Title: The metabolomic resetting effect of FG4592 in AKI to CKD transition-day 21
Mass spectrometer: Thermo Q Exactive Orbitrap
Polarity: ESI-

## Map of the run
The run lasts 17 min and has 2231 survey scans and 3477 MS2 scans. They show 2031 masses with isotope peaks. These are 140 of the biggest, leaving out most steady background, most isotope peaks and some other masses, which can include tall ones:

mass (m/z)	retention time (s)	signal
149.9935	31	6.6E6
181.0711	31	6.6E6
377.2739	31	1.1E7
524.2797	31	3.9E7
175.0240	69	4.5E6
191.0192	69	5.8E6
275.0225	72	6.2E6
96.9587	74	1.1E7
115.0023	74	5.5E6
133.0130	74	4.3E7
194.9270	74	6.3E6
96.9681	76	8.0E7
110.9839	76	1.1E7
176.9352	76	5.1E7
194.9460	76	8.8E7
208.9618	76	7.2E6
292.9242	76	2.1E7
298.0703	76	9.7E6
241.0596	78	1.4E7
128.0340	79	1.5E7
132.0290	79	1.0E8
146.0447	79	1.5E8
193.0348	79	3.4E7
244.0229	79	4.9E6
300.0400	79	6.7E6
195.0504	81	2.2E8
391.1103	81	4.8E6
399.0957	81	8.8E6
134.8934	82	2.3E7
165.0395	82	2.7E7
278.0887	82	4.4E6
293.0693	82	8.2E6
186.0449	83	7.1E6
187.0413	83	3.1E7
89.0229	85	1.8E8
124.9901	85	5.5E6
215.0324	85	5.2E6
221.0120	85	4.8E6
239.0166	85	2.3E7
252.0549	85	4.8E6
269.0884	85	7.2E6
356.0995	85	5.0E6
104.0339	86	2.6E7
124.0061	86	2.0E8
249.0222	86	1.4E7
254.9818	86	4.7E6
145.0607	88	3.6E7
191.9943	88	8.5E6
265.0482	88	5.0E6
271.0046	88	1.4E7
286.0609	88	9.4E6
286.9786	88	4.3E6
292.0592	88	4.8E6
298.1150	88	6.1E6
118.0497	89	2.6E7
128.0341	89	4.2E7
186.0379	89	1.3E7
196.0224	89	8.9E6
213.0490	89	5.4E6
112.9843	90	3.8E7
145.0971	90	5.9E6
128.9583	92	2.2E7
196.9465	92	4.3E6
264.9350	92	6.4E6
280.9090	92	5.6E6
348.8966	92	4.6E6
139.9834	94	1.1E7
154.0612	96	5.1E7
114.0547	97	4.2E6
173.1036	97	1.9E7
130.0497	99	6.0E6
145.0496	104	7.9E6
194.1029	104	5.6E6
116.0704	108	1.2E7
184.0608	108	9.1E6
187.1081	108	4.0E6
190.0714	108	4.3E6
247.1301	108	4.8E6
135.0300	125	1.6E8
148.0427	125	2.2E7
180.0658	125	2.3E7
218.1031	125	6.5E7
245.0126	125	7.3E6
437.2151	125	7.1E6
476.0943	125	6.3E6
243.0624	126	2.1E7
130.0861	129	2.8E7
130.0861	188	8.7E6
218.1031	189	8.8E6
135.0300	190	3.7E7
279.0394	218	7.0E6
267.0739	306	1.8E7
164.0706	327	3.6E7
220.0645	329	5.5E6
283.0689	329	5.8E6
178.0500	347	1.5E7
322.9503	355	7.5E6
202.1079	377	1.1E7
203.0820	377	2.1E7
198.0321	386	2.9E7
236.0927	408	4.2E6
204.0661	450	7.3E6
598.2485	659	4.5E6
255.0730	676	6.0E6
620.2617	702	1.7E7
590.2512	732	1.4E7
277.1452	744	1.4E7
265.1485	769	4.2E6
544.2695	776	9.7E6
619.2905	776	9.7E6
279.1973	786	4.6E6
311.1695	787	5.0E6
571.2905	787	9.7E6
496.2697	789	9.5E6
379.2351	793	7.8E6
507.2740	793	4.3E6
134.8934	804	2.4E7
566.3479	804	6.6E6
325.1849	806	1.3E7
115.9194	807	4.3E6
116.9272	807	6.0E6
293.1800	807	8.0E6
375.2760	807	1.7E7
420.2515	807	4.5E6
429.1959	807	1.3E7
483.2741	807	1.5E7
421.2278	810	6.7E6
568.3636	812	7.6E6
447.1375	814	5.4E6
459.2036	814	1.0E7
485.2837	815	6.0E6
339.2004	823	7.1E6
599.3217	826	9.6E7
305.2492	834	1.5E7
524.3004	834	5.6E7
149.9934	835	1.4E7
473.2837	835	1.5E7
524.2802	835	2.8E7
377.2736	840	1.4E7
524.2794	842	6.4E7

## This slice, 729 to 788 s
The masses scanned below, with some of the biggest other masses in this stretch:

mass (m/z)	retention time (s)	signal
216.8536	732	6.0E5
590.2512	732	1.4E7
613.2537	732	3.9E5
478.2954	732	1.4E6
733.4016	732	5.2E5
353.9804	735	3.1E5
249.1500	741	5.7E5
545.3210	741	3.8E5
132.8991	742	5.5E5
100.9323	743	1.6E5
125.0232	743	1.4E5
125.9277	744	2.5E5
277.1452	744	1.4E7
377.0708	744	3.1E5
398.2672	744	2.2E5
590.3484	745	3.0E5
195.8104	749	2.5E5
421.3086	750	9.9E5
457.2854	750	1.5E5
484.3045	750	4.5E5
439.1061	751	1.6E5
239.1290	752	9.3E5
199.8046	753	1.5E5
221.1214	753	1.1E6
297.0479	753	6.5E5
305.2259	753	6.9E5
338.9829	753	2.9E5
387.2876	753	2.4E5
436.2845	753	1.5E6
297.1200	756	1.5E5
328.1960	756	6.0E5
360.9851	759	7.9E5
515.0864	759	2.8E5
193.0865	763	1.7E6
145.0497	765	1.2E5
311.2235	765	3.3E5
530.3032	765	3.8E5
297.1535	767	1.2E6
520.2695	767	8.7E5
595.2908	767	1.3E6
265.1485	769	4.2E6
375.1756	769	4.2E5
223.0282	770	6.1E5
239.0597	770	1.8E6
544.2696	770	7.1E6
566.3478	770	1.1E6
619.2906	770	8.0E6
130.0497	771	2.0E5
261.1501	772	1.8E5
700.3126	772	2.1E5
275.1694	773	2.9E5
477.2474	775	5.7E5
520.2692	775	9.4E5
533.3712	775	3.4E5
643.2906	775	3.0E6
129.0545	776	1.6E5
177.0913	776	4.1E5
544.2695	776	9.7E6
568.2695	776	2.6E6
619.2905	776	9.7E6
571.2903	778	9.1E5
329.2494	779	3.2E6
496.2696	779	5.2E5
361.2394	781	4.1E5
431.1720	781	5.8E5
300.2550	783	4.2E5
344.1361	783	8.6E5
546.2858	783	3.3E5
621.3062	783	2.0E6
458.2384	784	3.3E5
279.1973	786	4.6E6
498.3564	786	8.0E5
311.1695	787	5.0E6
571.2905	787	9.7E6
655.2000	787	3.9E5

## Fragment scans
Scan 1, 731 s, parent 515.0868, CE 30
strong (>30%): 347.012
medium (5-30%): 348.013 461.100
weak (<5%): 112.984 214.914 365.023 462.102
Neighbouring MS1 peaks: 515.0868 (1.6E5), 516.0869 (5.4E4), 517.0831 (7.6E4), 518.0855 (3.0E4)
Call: Tentative formulas, best first: C21H24ClN2O9S- 0.09. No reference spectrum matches.

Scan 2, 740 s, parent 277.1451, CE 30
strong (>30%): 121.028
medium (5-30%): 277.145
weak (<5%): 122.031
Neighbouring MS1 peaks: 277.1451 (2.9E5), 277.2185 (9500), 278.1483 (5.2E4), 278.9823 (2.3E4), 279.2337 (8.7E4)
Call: Best ion formula, uncertain: C16H21O4-.
Assigned peaks:
- 121.028 C7H5O2-

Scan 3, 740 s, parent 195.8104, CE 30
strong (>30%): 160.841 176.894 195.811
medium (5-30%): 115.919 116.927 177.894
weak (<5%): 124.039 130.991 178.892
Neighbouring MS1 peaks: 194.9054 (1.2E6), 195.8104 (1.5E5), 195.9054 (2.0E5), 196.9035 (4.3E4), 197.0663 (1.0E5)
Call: Likely inorganic or metal-containing ion. The spectrum may be mixed.

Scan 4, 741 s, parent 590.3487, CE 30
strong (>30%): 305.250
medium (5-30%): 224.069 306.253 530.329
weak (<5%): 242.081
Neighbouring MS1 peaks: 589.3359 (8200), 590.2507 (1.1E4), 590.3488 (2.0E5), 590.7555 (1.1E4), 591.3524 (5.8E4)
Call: Ion formula C29H53NO9P-; adduct and structure open.

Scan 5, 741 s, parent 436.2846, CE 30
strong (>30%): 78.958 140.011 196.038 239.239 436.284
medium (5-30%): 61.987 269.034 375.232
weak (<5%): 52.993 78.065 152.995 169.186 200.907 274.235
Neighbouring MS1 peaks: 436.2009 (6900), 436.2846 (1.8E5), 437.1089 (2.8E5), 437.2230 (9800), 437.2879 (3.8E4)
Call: Tentative formulas, best first: C21H43NO6P- 0.33. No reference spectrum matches.

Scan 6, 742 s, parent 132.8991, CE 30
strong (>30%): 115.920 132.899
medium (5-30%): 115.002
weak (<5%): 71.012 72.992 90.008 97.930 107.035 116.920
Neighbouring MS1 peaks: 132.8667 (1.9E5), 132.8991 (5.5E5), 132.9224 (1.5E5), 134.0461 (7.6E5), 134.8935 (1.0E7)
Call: No confident formula. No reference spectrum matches.

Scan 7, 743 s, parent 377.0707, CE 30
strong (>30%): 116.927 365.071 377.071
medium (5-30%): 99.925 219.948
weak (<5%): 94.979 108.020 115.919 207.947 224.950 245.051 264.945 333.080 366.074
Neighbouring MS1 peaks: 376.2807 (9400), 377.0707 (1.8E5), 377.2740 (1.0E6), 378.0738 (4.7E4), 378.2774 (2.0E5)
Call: Likely inorganic or metal-containing ion. The spectrum may be mixed.

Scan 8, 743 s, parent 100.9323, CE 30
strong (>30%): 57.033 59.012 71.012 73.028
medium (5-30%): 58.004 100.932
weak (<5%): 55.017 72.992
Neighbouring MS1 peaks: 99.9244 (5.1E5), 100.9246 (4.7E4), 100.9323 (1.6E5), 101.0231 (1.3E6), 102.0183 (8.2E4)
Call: No confident formula. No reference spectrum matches. The spectrum may be mixed.

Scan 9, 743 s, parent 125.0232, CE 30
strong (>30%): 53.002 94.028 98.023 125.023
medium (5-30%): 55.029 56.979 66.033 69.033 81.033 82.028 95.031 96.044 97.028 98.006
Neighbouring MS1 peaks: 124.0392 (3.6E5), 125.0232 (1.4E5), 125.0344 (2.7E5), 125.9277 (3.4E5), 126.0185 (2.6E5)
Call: Ion C6H5O3-, likely [M-H]- of C6H6O3; structure open. The spectrum may be mixed.

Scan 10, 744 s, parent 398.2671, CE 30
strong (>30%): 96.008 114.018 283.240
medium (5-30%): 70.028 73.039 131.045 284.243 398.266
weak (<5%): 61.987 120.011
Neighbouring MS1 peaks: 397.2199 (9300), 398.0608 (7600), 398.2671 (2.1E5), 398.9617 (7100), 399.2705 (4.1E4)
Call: Ion formula C20H36N3O5-; adduct and structure open. Likely class: Carboxylic acids and derivatives.
Assigned peaks:
- 398.266 C20H36N3O5- (precursor)
- 131.045 C4H7N2O3-
- 114.018 C4H4NO3-
- 96.008 C4H2NO2-
- 73.039 C2H5N2O-
- 70.028 C3H4NO-

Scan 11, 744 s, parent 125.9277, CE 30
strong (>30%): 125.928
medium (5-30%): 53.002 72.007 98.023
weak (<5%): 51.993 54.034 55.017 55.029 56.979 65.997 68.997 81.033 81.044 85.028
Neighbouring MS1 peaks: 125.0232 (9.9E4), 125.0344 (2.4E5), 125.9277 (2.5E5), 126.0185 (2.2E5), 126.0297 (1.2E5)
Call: No confident formula. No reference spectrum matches. The spectrum may be mixed.

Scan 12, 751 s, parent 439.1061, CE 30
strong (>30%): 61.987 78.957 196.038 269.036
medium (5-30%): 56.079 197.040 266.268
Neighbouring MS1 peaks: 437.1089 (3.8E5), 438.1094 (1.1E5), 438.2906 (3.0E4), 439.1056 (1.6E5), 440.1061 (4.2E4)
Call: Tentative formulas, best first: C15H24N2O11P- 0.16. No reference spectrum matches.

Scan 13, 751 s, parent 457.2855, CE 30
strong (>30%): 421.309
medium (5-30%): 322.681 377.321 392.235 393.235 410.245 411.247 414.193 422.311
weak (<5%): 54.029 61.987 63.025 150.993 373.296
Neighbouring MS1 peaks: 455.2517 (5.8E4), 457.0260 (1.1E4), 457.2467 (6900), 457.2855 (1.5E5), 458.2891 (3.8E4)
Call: Losses from the precursor: HCl to 421.309. Tentative formulas, best first: C29H42ClO2- 0.23. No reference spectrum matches.

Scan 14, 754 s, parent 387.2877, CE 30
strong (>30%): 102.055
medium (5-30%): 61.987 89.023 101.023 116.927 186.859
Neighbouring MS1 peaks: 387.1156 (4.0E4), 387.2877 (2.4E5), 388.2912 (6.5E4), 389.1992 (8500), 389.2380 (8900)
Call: Small ions: 102.055 C4H8NO2-, 89.023 C3H5O3-. Tentative formulas, best first: C20H39N2O5- 0.11. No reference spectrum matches.

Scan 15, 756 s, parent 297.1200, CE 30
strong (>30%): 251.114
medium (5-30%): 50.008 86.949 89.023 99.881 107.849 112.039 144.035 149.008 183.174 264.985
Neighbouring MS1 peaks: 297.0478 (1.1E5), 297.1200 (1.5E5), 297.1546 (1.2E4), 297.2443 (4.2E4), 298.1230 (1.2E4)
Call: Losses from the precursor: CH2O2 to 251.114. Small ions: 89.023 C3H5O3-. Tentative formulas, best first: C12H17N4O5- 0.28. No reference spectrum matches. The spectrum may be mixed.

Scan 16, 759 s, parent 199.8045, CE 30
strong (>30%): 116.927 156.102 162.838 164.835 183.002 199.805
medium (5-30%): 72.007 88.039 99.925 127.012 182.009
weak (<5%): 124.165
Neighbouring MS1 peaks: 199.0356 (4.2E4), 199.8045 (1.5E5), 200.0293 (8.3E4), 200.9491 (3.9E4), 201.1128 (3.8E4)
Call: No confident formula. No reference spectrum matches. The spectrum may be mixed.

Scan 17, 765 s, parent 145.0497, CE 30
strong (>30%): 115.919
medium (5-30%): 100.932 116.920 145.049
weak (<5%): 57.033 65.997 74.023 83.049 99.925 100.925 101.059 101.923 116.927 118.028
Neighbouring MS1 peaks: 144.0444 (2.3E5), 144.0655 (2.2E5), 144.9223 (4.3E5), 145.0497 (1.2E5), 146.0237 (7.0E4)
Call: Best ion formula, uncertain: C6H9O4-. Some main peaks are unassigned, so the spectrum may be mixed. The spectrum may be mixed.

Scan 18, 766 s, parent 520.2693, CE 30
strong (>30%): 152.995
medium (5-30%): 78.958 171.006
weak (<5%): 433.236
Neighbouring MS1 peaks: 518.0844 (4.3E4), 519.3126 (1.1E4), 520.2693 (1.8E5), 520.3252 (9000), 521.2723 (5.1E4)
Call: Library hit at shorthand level: LPS 18:2 | C24H44NO9P | [M-H]-. Belongs to lysophosphatidylserine.
Assigned peaks:
- 152.995 C3H6O5P-
- 78.958 O3P-

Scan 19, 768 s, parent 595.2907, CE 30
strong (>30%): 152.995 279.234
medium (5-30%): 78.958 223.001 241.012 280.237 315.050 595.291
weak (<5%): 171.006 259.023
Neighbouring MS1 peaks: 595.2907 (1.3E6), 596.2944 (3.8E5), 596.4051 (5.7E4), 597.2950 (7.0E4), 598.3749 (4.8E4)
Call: LPI 18:2, C27H49O12P, [M-H]- (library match). Belongs to lysophosphatidylinositol.
Assigned peaks:
- 315.050 C16H11O7-
- 152.995 C3H6O5P-
- 78.958 O3P-

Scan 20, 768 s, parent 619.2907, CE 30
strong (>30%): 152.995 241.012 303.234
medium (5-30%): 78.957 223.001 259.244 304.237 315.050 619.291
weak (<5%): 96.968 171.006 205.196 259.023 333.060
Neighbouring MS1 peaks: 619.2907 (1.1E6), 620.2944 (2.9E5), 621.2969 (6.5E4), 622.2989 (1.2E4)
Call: Ion formula C29H48O12P-; adduct and structure open. Likely class: Glycerophospholipids.
Assigned peaks:
- 315.050 C16H11O7-
- 152.995 C3H6O5P-
- 78.957 O3P-

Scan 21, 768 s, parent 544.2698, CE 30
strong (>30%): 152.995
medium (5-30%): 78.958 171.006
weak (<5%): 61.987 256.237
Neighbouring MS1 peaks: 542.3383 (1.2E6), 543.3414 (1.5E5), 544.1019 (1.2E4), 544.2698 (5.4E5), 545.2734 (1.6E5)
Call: Lipid LPS 20:4 (C26H44NO9P, [M-H]-); chains and positions are not fixed.
Assigned peaks:
- 152.995 C3H6O5P-
- 78.958 O3P-

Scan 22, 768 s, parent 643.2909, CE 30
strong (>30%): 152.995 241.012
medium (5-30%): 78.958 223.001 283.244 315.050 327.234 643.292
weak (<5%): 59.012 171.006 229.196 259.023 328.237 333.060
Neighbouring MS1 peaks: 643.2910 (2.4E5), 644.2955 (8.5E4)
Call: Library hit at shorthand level: LPI 22:6 | C31H49O12P | [M-H]-. (lysophosphatidylinositol).
Assigned peaks:
- 333.060 C16H13O8-
- 315.050 C16H11O7-
- 229.196 C17H25-
- 152.995 C3H6O5P-
- 78.958 O3P-

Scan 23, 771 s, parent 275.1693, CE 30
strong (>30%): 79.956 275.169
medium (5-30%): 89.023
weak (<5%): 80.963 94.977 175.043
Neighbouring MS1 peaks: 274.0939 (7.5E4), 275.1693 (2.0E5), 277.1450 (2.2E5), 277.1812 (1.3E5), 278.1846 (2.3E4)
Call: Small ions: 89.023 C3H5O3-. Tentative formulas, best first: C14H27O3S- 0.10. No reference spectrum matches.

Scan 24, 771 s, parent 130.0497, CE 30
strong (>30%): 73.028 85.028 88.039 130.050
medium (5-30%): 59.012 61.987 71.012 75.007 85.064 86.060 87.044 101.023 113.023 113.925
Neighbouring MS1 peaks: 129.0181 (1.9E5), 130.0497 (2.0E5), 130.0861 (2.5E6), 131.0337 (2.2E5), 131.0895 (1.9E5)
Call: Ion formula C5H8NO3-; adduct and structure open.
Assigned peaks:
- 130.050 C5H8NO3- (precursor)
- 113.023 C5H5O3- (NH3 lost)
- 101.023 C4H5O3- (CH3N lost)
- 88.039 C3H6NO2- (C2H2O lost)
- 87.044 C4H7O2- (HNCO lost)
- 86.060 C4H8NO- (CO2 lost)
- 85.028 C4H5O2- (CH3NO lost)
- 75.007 C2H3O3- (C3H5N lost)
- 73.028 C3H5O2- (C2H3NO lost)
- 71.012 C3H3O2- (C2H5NO lost)
- 59.012 C2H3O2- (C3H5NO lost)

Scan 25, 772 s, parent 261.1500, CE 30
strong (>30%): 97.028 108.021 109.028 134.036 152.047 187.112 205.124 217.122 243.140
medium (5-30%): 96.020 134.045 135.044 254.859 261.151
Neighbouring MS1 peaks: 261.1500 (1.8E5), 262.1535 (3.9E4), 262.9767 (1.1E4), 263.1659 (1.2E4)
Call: Best ion formula, uncertain: C16H21O3-.
Assigned peaks:
- 217.122 C14H17O2- (C2H4O lost)
- 205.124 C13H17O2- (C3H4O lost)
- 187.112 C13H15O- (C3H6O2 lost)
- 135.044 C8H7O2-
- 109.028 C6H5O2-
- 97.028 C5H5O2-

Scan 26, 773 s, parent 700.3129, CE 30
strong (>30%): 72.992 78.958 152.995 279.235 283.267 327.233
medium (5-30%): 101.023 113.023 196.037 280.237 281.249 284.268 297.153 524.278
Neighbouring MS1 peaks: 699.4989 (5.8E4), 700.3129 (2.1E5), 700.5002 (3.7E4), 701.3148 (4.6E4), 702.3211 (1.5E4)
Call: Losses from the precursor: C6H8O6 to 524.278. Small ions: 72.992 C2HO3-. No confident formula. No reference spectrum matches.

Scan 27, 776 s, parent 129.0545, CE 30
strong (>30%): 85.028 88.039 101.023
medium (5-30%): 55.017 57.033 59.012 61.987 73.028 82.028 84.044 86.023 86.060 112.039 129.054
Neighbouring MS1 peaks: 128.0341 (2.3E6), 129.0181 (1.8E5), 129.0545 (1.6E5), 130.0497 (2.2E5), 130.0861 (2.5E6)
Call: Losses from the precursor: C2H4 to 101.023. Small ions: 88.039 C3H6NO2-, 86.023 C3H4NO2-, 73.028 C3H5O2-, 59.012 C2H3O2-, 57.033 C3H5O-, 55.017 C3H3O-. No confident formula. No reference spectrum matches. The spectrum may be mixed.

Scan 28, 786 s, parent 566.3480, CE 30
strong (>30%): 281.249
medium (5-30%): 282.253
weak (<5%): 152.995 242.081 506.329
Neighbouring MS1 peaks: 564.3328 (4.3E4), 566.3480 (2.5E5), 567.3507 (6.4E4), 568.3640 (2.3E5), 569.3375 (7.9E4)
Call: Ion formula C27H53NO9P-; adduct and structure open.

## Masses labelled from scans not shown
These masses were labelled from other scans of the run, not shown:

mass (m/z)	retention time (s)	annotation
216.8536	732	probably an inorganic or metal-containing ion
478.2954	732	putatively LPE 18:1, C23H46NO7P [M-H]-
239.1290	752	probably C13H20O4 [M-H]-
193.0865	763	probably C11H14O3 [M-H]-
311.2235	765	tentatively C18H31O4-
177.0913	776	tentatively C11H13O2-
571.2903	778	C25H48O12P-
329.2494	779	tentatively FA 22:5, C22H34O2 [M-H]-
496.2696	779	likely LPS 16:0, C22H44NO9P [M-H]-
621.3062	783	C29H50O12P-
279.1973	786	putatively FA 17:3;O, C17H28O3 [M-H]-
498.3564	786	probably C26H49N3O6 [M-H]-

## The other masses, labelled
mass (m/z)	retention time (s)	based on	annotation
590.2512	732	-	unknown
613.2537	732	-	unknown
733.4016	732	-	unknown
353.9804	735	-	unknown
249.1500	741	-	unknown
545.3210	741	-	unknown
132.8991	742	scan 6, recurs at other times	unknown (perhaps background, or a peak's tail)
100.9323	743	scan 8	unknown
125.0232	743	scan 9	probably C6H6O3 [M-H]- (the spectrum may be mixed)
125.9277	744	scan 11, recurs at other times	unknown (perhaps background, or a peak's tail)
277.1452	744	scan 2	tentatively C16H21O4-
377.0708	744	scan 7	probably an inorganic or metal-containing ion
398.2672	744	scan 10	C20H36N3O5-
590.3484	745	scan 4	probably C29H53NO9P-
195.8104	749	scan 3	probably an inorganic or metal-containing ion
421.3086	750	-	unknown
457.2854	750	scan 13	unknown
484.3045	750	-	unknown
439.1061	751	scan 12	unknown
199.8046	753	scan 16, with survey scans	probably an isotope peak of 197.8075
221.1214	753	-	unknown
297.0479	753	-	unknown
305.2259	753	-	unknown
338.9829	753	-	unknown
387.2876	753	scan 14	unknown
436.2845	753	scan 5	unknown
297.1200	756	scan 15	unknown
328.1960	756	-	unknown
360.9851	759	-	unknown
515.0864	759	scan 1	unknown
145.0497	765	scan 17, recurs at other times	tentatively C6H9O4- (the spectrum may be mixed) (perhaps background, or a peak's tail)
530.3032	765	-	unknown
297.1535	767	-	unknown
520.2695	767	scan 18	putatively LPS 18:2, C24H44NO9P [M-H]-
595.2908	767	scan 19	putatively LPI 18:2, C27H49O12P [M-H]-
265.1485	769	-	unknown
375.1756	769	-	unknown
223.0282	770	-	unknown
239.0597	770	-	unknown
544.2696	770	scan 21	LPS 20:4, C26H44NO9P [M-H]-
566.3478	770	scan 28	probably C27H53NO9P-
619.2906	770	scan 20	C29H48O12P-
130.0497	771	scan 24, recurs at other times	C5H8NO3- (perhaps background, or a peak's tail)
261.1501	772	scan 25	tentatively C16H21O3-
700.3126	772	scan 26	unknown
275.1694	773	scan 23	unknown
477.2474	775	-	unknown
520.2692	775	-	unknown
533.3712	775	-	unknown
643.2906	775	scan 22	putatively LPI 22:6, C31H49O12P [M-H]-
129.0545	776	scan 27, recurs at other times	unknown (perhaps background, or a peak's tail)
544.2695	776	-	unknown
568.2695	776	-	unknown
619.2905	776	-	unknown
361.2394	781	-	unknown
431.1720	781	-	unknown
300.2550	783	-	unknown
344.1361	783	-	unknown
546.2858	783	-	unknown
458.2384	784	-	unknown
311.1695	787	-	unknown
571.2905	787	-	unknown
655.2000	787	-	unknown